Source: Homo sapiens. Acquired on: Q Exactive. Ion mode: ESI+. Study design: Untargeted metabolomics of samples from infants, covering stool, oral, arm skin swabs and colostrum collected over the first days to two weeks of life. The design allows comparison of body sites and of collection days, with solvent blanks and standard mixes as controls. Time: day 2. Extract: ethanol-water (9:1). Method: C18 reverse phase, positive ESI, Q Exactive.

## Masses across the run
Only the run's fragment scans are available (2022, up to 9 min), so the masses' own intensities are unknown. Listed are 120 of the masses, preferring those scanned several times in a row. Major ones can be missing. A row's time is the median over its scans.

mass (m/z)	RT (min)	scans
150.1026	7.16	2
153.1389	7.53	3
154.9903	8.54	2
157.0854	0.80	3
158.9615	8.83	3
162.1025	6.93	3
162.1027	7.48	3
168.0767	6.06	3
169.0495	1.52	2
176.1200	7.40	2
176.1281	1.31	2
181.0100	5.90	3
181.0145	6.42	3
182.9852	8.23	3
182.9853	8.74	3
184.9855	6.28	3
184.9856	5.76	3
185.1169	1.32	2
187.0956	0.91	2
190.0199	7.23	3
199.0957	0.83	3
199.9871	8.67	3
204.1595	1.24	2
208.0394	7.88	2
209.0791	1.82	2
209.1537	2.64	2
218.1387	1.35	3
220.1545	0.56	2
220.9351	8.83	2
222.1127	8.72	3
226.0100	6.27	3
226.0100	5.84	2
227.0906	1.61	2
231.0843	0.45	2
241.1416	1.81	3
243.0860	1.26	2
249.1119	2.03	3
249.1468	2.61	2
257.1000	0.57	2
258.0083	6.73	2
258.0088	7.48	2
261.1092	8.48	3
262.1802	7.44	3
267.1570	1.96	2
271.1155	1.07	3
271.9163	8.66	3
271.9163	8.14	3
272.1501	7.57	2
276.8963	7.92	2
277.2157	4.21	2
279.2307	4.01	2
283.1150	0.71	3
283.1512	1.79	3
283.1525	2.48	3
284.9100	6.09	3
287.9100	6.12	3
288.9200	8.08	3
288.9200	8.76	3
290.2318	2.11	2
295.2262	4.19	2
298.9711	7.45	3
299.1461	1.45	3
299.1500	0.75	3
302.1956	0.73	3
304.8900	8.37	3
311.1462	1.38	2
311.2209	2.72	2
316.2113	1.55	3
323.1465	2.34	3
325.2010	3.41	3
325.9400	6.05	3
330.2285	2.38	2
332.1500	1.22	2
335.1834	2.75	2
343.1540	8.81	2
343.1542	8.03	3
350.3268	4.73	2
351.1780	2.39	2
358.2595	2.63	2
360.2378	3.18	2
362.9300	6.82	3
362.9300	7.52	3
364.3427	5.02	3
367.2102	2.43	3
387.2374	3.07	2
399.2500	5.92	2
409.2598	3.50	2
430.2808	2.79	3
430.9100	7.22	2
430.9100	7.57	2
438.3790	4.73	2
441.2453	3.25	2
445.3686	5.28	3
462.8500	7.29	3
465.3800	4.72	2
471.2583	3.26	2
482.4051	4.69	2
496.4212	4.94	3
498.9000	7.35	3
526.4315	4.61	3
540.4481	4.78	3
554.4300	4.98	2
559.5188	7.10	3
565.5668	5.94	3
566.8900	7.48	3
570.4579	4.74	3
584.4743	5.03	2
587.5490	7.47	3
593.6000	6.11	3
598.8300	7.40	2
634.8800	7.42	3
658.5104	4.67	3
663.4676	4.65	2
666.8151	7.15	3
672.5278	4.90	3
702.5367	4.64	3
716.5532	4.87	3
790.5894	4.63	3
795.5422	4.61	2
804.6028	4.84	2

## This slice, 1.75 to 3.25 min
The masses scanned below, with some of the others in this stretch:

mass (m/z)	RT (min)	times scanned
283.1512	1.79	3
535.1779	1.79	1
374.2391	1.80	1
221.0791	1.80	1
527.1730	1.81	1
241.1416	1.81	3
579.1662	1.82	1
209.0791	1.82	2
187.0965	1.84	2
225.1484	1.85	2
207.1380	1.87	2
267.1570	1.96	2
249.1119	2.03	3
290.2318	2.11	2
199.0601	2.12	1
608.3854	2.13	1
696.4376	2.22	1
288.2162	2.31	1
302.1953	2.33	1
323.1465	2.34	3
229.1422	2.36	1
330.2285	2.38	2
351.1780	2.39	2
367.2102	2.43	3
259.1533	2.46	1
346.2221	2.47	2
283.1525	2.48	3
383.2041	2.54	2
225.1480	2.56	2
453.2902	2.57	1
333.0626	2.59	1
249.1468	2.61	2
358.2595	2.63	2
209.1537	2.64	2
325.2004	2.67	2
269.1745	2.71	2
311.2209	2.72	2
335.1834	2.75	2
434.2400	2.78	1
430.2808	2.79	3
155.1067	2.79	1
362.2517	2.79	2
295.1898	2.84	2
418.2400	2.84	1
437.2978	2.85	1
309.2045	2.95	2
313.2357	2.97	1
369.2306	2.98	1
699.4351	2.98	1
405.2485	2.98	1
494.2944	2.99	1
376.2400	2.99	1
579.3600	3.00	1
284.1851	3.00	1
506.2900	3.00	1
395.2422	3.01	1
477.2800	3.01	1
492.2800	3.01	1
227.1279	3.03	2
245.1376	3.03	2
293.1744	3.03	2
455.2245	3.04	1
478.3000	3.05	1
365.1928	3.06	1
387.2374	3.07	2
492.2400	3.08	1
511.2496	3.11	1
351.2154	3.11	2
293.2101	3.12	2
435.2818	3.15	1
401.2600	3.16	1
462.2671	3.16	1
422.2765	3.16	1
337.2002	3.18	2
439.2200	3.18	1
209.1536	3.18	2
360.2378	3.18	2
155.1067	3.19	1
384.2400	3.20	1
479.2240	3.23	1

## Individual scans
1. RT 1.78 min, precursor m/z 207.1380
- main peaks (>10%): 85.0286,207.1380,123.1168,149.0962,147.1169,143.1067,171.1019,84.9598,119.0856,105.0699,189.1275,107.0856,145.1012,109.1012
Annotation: Ion C13H19O2+, likely [M+H]+ of C13H18O2; structure open. Estimated probability 0.87.
Peaks:
  207.1380: C13H19O2+ precursor
  189.1275: C13H17O+
  149.0962: C10H13O+
  147.1169: C11H15+
  145.1012: C11H13+
  143.1067: C8H15O2+
  123.1168: C9H15+
  119.0856: C9H11+
  109.1012: C8H13+
  107.0856: C8H11+
  105.0699: C8H9+
  85.0286: C4H5O2+

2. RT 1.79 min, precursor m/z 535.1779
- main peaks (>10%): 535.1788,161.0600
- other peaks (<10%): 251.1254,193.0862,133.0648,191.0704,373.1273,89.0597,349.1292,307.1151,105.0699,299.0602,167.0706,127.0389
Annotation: Ion C24H32NaO12+, likely [M+Na]+ of C24H32O12; structure open. Estimated probability 0.78.
Peaks:
  535.1788: C24H32NaO12+ precursor
  349.1292: C18H21O7+
  307.1151: C14H20NaO6+
  251.1254: C12H20NaO4+
  193.0862: C11H13O3+
  191.0704: C11H11O3+
  167.0706: C9H11O3+
  161.0600: C10H9O2+
  133.0648: C9H9O+
  127.0389: C6H7O3+
  105.0699: C8H9+
  89.0597: C4H9O2+

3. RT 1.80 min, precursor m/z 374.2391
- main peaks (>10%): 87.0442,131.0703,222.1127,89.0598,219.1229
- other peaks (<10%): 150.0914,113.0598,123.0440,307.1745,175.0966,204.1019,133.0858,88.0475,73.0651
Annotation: Ion C15H36NO9+, likely [M+NH4]+ of C15H32O9; structure open. A better scan would help confirm this. Estimated probability 0.72.
Structure candidates for C15H32O9 [M+NH4]+, most likely first:
  1,3-bis[2-[2-(2-hydroxyethoxy)ethoxy]ethoxy]propan-2-ol, OCCOCCOCCOCC(O)COCCOCCOCCO 0.07
  OCCOCCOCCOCCOCC(O)COCCOCCO (in silico) 0.04
  not listed 0.89
Peaks:
  307.1745: C14H27O7+
  204.1019: C12H14NO2+
  175.0966: C8H15O4+
  150.0914: C9H12NO+
  133.0858: C6H13O3+
  131.0703: C6H11O3+
  123.0440: C7H7O2+
  113.0598: C6H9O2+
  89.0598: C4H9O2+
  87.0442: C4H7O2+

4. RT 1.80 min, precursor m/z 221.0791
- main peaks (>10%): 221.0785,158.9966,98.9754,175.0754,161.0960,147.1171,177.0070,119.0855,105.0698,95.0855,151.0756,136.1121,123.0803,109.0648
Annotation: Ion formula probably C10H14NaO4+.

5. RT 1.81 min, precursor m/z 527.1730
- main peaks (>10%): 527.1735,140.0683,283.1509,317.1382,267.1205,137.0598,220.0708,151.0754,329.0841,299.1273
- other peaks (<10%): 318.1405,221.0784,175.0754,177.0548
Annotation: Ion formula probably C22H32NaO13+. Estimated probability 0.67.
Peaks:
  527.1735: C22H32NaO13+ precursor
  329.0841: C12H18NaO9+
  299.1273: C16H20NaO4+
  283.1509: C13H24NaO5+
  267.1205: C12H20NaO5+
  221.0784: C10H14NaO4+
  220.0708: C10H13NaO4+•
  177.0548: C10H9O3+
  175.0754: C11H11O2+
  151.0754: C9H11O2+
  137.0598: C8H9O2+

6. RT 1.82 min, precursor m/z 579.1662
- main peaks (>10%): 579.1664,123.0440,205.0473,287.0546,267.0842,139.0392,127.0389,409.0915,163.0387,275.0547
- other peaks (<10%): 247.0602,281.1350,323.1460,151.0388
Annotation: Ion C25H32NaO14+, likely [M+Na]+ of C25H32O14; structure open. Estimated probability 0.91. Class: Tannins. A better scan would help confirm this.
Structure candidates for C25H32O14 [M+Na]+, most likely first:
  COc1cc(C(O)C(O)CO)ccc1OC1OC(COC(=O)c2cc(OC)c(O)c(OC)c2)C(O)C(O)C1O (in silico) 0.18
  not listed 0.82
Peaks:
  579.1664: C25H32NaO14+ precursor
  409.0915: C22H17O8+
  323.1460: C15H24NaO6+
  281.1350: C13H22NaO5+
  275.0547: C14H11O6+
  267.0842: C11H16NaO6+
  247.0602: C13H11O5+
  205.0473: C9H10NaO4+
  163.0387: C9H7O3+
  151.0388: C8H7O3+
  139.0392: C7H7O3+
  127.0389: C6H7O3+
  123.0440: C7H7O2+

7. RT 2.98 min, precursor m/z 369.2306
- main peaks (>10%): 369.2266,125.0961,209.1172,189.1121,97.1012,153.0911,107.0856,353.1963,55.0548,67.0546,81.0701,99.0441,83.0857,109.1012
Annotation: Fragments with one fitting formula: 109.1012 C8H13+, 107.0856 C8H11+, 97.1012 C7H13+, 83.0857 C6H11+, 81.0701 C6H9+, 67.0546 C5H7+, 55.0548 C4H7+.

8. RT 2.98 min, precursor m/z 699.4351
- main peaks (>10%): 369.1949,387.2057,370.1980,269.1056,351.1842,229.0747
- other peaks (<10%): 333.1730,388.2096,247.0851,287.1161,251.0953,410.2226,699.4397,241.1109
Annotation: Ion formula probably C37H63O12+. A better scan would help confirm this. Some main peaks are unassigned, so the spectrum may be mixed.

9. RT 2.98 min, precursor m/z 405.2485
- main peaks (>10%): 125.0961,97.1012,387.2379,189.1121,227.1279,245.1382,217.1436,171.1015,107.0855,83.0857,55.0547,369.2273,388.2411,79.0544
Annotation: Ion formula probably C20H37O8+.
Peaks:
  387.2379: C20H35O7+
  369.2273: C20H33O6+
  245.1382: C12H21O5+
  227.1279: C12H19O4+
  217.1436: C11H21O4+
  189.1121: C9H17O4+
  171.1015: C9H15O3+
  125.0961: C8H13O+
  107.0855: C8H11+
  97.1012: C7H13+
  83.0857: C6H11+
  79.0544: C6H7+
  55.0547: C4H7+

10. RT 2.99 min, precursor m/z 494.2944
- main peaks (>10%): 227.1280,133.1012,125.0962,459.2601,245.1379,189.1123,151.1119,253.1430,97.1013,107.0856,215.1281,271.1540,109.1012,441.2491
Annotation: Ion formula probably C23H44NO10+.
Peaks:
  459.2601: C23H39O9+
  441.2491: C23H37O8+
  271.1540: C14H23O5+
  253.1430: C14H21O4+
  245.1379: C12H21O5+
  227.1280: C12H19O4+
  215.1281: C11H19O4+
  189.1123: C9H17O4+
  151.1119: C10H15O+
  133.1012: C10H13+
  125.0962: C8H13O+
  109.1012: C8H13+
  107.0856: C8H11+
  97.1013: C7H13+

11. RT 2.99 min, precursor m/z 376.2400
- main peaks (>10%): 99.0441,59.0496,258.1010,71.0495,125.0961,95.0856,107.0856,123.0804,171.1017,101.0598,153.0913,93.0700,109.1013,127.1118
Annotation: Fragments with one fitting formula: 109.1013 C8H13+, 107.0856 C8H11+, 95.0856 C7H11+, 93.0700 C7H9+, 71.0495 C4H7O+, 59.0496 C3H7O+.

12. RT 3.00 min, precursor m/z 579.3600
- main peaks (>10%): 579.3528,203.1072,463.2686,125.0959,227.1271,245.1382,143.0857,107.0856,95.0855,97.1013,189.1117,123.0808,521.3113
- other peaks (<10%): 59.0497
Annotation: Fragments with one fitting formula: 143.0857 C11H11+, 123.0808 C8H11O+, 107.0856 C8H11+, 97.1013 C7H13+, 95.0855 C7H11+, 59.0497 C3H7O+.

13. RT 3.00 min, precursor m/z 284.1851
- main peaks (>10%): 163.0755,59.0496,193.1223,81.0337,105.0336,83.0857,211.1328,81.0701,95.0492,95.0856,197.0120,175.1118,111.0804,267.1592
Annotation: Ion C15H26NO4+, likely [M+NH4]+ of C15H22O4; structure open. Estimated probability 0.75.
Peaks:
  267.1592: C15H23O4+
  211.1328: C12H19O3+
  193.1223: C12H17O2+
  175.1118: C12H15O+
  111.0804: C7H11O+
  105.0336: C7H5O+
  95.0856: C7H11+
  95.0492: C6H7O+
  83.0857: C6H11+
  81.0701: C6H9+
  81.0337: C5H5O+
  59.0496: C3H7O+

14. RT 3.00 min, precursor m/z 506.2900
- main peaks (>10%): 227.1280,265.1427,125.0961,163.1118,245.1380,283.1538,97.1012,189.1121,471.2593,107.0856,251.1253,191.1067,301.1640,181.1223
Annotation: Ion formula probably C26H45NNaO5S+. Another ion of the same compound would help confirm this. Estimated probability 0.52.
Peaks:
  301.1640: C16H24NNaO3+•
  283.1538: C15H23O5+
  251.1253: C12H20NaO4+
  245.1380: C12H21O5+
  227.1280: C12H19O4+
  191.1067: C12H15O2+
  189.1121: C9H17O4+
  181.1223: C11H17O2+
  163.1118: C11H15O+
  125.0961: C8H13O+
  107.0856: C8H11+
  97.1012: C7H13+

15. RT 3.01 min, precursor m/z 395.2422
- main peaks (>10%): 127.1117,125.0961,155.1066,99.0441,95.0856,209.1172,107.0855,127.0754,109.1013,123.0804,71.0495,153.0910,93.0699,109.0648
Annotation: Ion formula probably C22H35O6+. Estimated probability 0.67.
Peaks:
  209.1172: C12H17O3+
  155.1066: C9H15O2+
  153.0910: C9H13O2+
  127.1117: C8H15O+
  127.0754: C7H11O2+
  125.0961: C8H13O+
  123.0804: C8H11O+
  109.1013: C8H13+
  109.0648: C7H9O+
  107.0855: C8H11+
  99.0441: C5H7O2+
  95.0856: C7H11+
  93.0699: C7H9+
  71.0495: C4H7O+

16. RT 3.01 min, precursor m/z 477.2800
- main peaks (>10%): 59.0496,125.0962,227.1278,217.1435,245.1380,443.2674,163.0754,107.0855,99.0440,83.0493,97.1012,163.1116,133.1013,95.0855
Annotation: Tentative formulas, best first: C22H41N2O9+ 0.17. Fragments with one fitting formula: 133.1013 C10H13+, 107.0855 C8H11+, 97.1012 C7H13+, 95.0855 C7H11+, 59.0496 C3H7O+.

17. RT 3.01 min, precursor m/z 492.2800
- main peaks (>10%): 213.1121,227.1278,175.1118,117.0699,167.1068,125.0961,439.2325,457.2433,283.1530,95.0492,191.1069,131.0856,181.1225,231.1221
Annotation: Ion formula probably C23H42NO10+. Estimated probability 0.81.
Peaks:
  457.2433: C23H37O9+
  439.2325: C23H35O8+
  283.1530: C15H23O5+
  231.1221: C11H19O5+
  227.1278: C12H19O4+
  213.1121: C11H17O4+
  191.1069: C12H15O2+
  181.1225: C11H17O2+
  175.1118: C12H15O+
  167.1068: C10H15O2+
  131.0856: C10H11+
  125.0961: C8H13O+
  117.0699: C9H9+
  95.0492: C6H7O+

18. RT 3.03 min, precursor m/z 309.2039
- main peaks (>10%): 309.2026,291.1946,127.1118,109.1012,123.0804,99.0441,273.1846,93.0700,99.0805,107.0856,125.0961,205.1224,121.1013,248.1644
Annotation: Tentative formulas, best first: C16H30NaO4+ 0.14. Neutral losses: H2O to 291.1946. Fragments with one fitting formula: 109.1012 C8H13+, 107.0856 C8H11+, 93.0700 C7H9+.

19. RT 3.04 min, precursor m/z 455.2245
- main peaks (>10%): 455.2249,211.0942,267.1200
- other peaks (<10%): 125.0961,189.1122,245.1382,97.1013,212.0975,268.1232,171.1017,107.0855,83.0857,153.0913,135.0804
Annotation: Ion formula probably C21H36NaO9+.
Peaks:
  455.2249: C21H36NaO9+ precursor
  267.1200: C12H20NaO5+
  245.1382: C12H21O5+
  211.0942: C9H16NaO4+
  189.1122: C9H17O4+
  171.1017: C9H15O3+
  153.0913: C9H13O2+
  135.0804: C9H11O+
  125.0961: C8H13O+
  107.0855: C8H11+
  97.1013: C7H13+
  83.0857: C6H11+

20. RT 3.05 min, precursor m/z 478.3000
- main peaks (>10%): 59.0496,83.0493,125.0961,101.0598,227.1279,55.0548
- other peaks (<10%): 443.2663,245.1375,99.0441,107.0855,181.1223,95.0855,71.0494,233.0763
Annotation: Ion C23H44NO9+, likely [M+NH4]+ of C23H40O9; structure open. Estimated probability 0.87.
Peaks:
  443.2663: C23H39O8+
  245.1375: C12H21O5+
  227.1279: C12H19O4+
  181.1223: C11H17O2+
  125.0961: C8H13O+
  107.0855: C8H11+
  101.0598: C5H9O2+
  99.0441: C5H7O2+
  95.0855: C7H11+
  83.0493: C5H7O+
  71.0494: C4H7O+
  59.0496: C3H7O+
  55.0548: C4H7+

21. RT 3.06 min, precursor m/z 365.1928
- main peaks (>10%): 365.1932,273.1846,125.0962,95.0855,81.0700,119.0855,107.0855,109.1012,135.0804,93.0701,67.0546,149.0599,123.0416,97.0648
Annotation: Ion C18H30NaO6+, likely [M+Na]+ of C18H30O6; structure open. A better scan would help confirm this. Estimated probability 0.88.
Peaks:
  365.1932: C18H30NaO6+ precursor
  273.1846: C18H25O2+
  149.0599: C9H9O2+
  135.0804: C9H11O+
  125.0962: C8H13O+
  123.0416: C5H8NaO2+
  119.0855: C9H11+
  109.1012: C8H13+
  107.0855: C8H11+
  97.0648: C6H9O+
  95.0855: C7H11+
  93.0701: C7H9+
  81.0700: C6H9+
  67.0546: C5H7+

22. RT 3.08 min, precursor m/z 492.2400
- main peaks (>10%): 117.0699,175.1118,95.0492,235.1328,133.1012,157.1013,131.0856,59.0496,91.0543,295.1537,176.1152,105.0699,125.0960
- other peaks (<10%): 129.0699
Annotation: Fragments with one fitting formula: 157.1013 C12H13+, 133.1012 C10H13+, 131.0856 C10H11+, 129.0699 C10H9+, 117.0699 C9H9+, 105.0699 C8H9+, 91.0543 C7H7+, 59.0496 C3H7O+.

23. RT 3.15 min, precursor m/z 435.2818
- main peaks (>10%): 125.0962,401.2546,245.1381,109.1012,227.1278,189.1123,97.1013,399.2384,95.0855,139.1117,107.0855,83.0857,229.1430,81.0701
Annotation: Tentative formulas, best first: C19H39N4O7+ 0.10. Fragments with one fitting formula: 109.1012 C8H13+, 107.0855 C8H11+, 97.1013 C7H13+, 95.0855 C7H11+, 83.0857 C6H11+, 81.0701 C6H9+.

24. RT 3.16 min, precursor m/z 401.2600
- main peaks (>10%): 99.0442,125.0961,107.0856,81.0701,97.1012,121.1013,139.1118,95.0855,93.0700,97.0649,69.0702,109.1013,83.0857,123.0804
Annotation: Fragments with one fitting formula: 121.1013 C9H13+, 109.1013 C8H13+, 107.0856 C8H11+, 97.1012 C7H13+, 95.0855 C7H11+, 93.0700 C7H9+, 83.0857 C6H11+, 81.0701 C6H9+, 69.0702 C5H9+.

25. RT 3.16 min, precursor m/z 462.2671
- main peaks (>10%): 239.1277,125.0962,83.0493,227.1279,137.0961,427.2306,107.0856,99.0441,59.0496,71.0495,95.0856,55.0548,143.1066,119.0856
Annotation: Ion formula probably C22H40NO9+. A better scan would help confirm this. Estimated probability 0.74.
Peaks:
  427.2306: C22H35O8+
  239.1277: C13H19O4+
  227.1279: C12H19O4+
  143.1066: C8H15O2+
  137.0961: C9H13O+
  125.0962: C8H13O+
  119.0856: C9H11+
  107.0856: C8H11+
  99.0441: C5H7O2+
  95.0856: C7H11+
  83.0493: C5H7O+
  71.0495: C4H7O+
  59.0496: C3H7O+
  55.0548: C4H7+

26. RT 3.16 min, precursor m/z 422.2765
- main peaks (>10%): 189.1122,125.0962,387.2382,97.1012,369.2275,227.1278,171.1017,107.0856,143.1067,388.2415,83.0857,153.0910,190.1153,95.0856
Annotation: Ion C20H40NO8+, likely [M+NH4]+ of C20H36O8; structure open. A better scan would help confirm this. Estimated probability 0.76.
Peaks:
  387.2382: C20H35O7+
  369.2275: C20H33O6+
  227.1278: C12H19O4+
  189.1122: C9H17O4+
  171.1017: C9H15O3+
  153.0910: C9H13O2+
  143.1067: C8H15O2+
  125.0962: C8H13O+
  107.0856: C8H11+
  97.1012: C7H13+
  95.0856: C7H11+
  83.0857: C6H11+

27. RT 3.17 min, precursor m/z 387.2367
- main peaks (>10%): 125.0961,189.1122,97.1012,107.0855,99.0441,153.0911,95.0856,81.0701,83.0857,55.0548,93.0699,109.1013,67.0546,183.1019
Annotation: Ion formula probably C20H35O7+. Estimated probability 0.56.
Peaks:
  189.1122: C9H17O4+
  183.1019: C10H15O3+
  153.0911: C9H13O2+
  125.0961: C8H13O+
  109.1013: C8H13+
  107.0855: C8H11+
  99.0441: C5H7O2+
  97.1012: C7H13+
  95.0856: C7H11+
  93.0699: C7H9+
  83.0857: C6H11+
  81.0701: C6H9+
  67.0546: C5H7+
  55.0548: C4H7+

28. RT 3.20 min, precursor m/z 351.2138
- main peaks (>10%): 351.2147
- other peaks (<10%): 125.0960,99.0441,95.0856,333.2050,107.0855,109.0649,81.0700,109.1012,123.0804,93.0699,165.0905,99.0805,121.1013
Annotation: Ion C20H31O5+, likely [M+H]+ of C20H30O5; structure open. Estimated probability 0.77.
Peaks:
  351.2147: C20H31O5+ precursor
  333.2050: C20H29O4+
  165.0905: C10H13O2+
  125.0960: C8H13O+
  123.0804: C8H11O+
  121.1013: C9H13+
  109.1012: C8H13+
  109.0649: C7H9O+
  107.0855: C8H11+
  99.0805: C6H11O+
  99.0441: C5H7O2+
  95.0856: C7H11+
  93.0699: C7H9+
  81.0700: C6H9+

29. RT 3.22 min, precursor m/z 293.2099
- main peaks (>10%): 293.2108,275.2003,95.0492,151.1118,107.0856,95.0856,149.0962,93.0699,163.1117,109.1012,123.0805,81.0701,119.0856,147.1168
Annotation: Ion formula C18H29O3+; adduct and structure open. Estimated probability 1.00. Class: Fatty Acyls.
Peaks:
  293.2108: C18H29O3+ precursor
  275.2003: C18H27O2+
  163.1117: C11H15O+
  151.1118: C10H15O+
  149.0962: C10H13O+
  147.1168: C11H15+
  123.0805: C8H11O+
  119.0856: C9H11+
  109.1012: C8H13+
  107.0856: C8H11+
  95.0856: C7H11+
  95.0492: C6H7O+
  93.0699: C7H9+
  81.0701: C6H9+

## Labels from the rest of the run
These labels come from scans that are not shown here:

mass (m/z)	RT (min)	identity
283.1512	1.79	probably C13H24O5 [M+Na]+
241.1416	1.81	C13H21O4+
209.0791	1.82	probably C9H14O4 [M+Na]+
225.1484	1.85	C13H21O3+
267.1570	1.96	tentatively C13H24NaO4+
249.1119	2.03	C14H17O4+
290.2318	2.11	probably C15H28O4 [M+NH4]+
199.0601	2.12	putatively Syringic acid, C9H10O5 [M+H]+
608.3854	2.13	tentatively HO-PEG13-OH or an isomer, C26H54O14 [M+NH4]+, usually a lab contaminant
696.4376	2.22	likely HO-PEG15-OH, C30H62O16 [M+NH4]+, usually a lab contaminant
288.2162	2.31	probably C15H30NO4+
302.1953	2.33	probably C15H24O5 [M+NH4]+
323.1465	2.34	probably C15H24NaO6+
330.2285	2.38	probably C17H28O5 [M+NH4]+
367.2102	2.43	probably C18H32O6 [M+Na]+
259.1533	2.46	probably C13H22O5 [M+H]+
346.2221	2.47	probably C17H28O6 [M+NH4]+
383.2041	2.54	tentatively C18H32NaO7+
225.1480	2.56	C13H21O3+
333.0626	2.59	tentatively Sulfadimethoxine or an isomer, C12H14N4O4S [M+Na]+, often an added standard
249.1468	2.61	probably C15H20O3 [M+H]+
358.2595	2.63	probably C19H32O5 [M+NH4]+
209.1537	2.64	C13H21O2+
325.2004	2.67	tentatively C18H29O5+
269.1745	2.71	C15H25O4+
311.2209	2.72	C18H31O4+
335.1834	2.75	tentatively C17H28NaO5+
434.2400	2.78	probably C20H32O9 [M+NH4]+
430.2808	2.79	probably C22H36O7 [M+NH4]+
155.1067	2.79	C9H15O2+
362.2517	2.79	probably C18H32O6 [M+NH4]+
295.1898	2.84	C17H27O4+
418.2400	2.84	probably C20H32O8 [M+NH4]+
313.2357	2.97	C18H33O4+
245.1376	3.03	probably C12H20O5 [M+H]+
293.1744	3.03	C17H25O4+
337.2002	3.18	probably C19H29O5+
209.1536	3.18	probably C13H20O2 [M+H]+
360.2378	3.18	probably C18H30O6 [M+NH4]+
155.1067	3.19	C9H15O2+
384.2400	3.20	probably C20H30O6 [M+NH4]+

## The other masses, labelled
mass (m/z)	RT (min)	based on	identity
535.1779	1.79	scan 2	probably C24H32O12 [M+Na]+
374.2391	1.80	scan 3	probably C15H32O9 [M+NH4]+
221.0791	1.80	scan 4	tentatively C10H14NaO4+
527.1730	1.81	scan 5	tentatively C22H32NaO13+
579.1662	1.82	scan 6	probably C25H32O14 [M+Na]+
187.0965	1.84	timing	probably [M+H]+ of the molecule that gives 209.0791 (C9H14O4)
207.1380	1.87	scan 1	probably C13H18O2 [M+H]+
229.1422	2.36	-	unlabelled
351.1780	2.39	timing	probably [M+Na]+ of the molecule that gives 346.2221 (C17H28O6)
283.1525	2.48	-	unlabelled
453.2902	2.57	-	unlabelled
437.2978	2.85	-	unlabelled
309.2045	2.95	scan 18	unlabelled
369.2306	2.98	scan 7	unlabelled
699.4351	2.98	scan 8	tentatively C37H63O12+ (the spectrum may be mixed)
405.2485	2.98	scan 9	tentatively C20H37O8+
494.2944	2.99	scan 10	tentatively C23H44NO10+
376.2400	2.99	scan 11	unlabelled
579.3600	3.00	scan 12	unlabelled
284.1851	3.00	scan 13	probably C15H22O4 [M+NH4]+
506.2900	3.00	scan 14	tentatively C26H45NNaO5S+
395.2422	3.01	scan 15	tentatively C22H35O6+
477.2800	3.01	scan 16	unlabelled
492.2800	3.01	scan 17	tentatively C23H42NO10+
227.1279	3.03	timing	probably [M+H-H2O]+ of the molecule that gives 245.1376 (C12H20O5)
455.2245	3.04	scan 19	tentatively C21H36NaO9+
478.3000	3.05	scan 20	probably C23H40O9 [M+NH4]+
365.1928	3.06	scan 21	probably C18H30O6 [M+Na]+
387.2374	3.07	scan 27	tentatively C20H35O7+
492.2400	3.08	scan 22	unlabelled
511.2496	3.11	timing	probably [2M+Na]+ of the molecule that gives 245.1376 (C12H20O5)
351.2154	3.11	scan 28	probably C20H30O5 [M+H]+
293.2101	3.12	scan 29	C18H29O3+
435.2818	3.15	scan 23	unlabelled
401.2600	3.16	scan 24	unlabelled
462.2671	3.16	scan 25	tentatively C22H40NO9+
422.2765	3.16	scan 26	probably C20H36O8 [M+NH4]+
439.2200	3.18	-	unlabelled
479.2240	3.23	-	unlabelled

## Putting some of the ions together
- At 1.82 min, 2 masses probably come from one molecule, C9H14O4: 209.0791 [M+Na]+ and 187.0965 [M+H]+.
- At 2.47 min, 2 masses probably come from one molecule, C17H28O6: 346.2221 [M+NH4]+ and 351.1780 [M+Na]+.
- At 3.03 min, 3 masses probably come from one molecule, C12H20O5: 245.1376 [M+H]+, 227.1279 [M+H-H2O]+ and 511.2496 [2M+Na]+.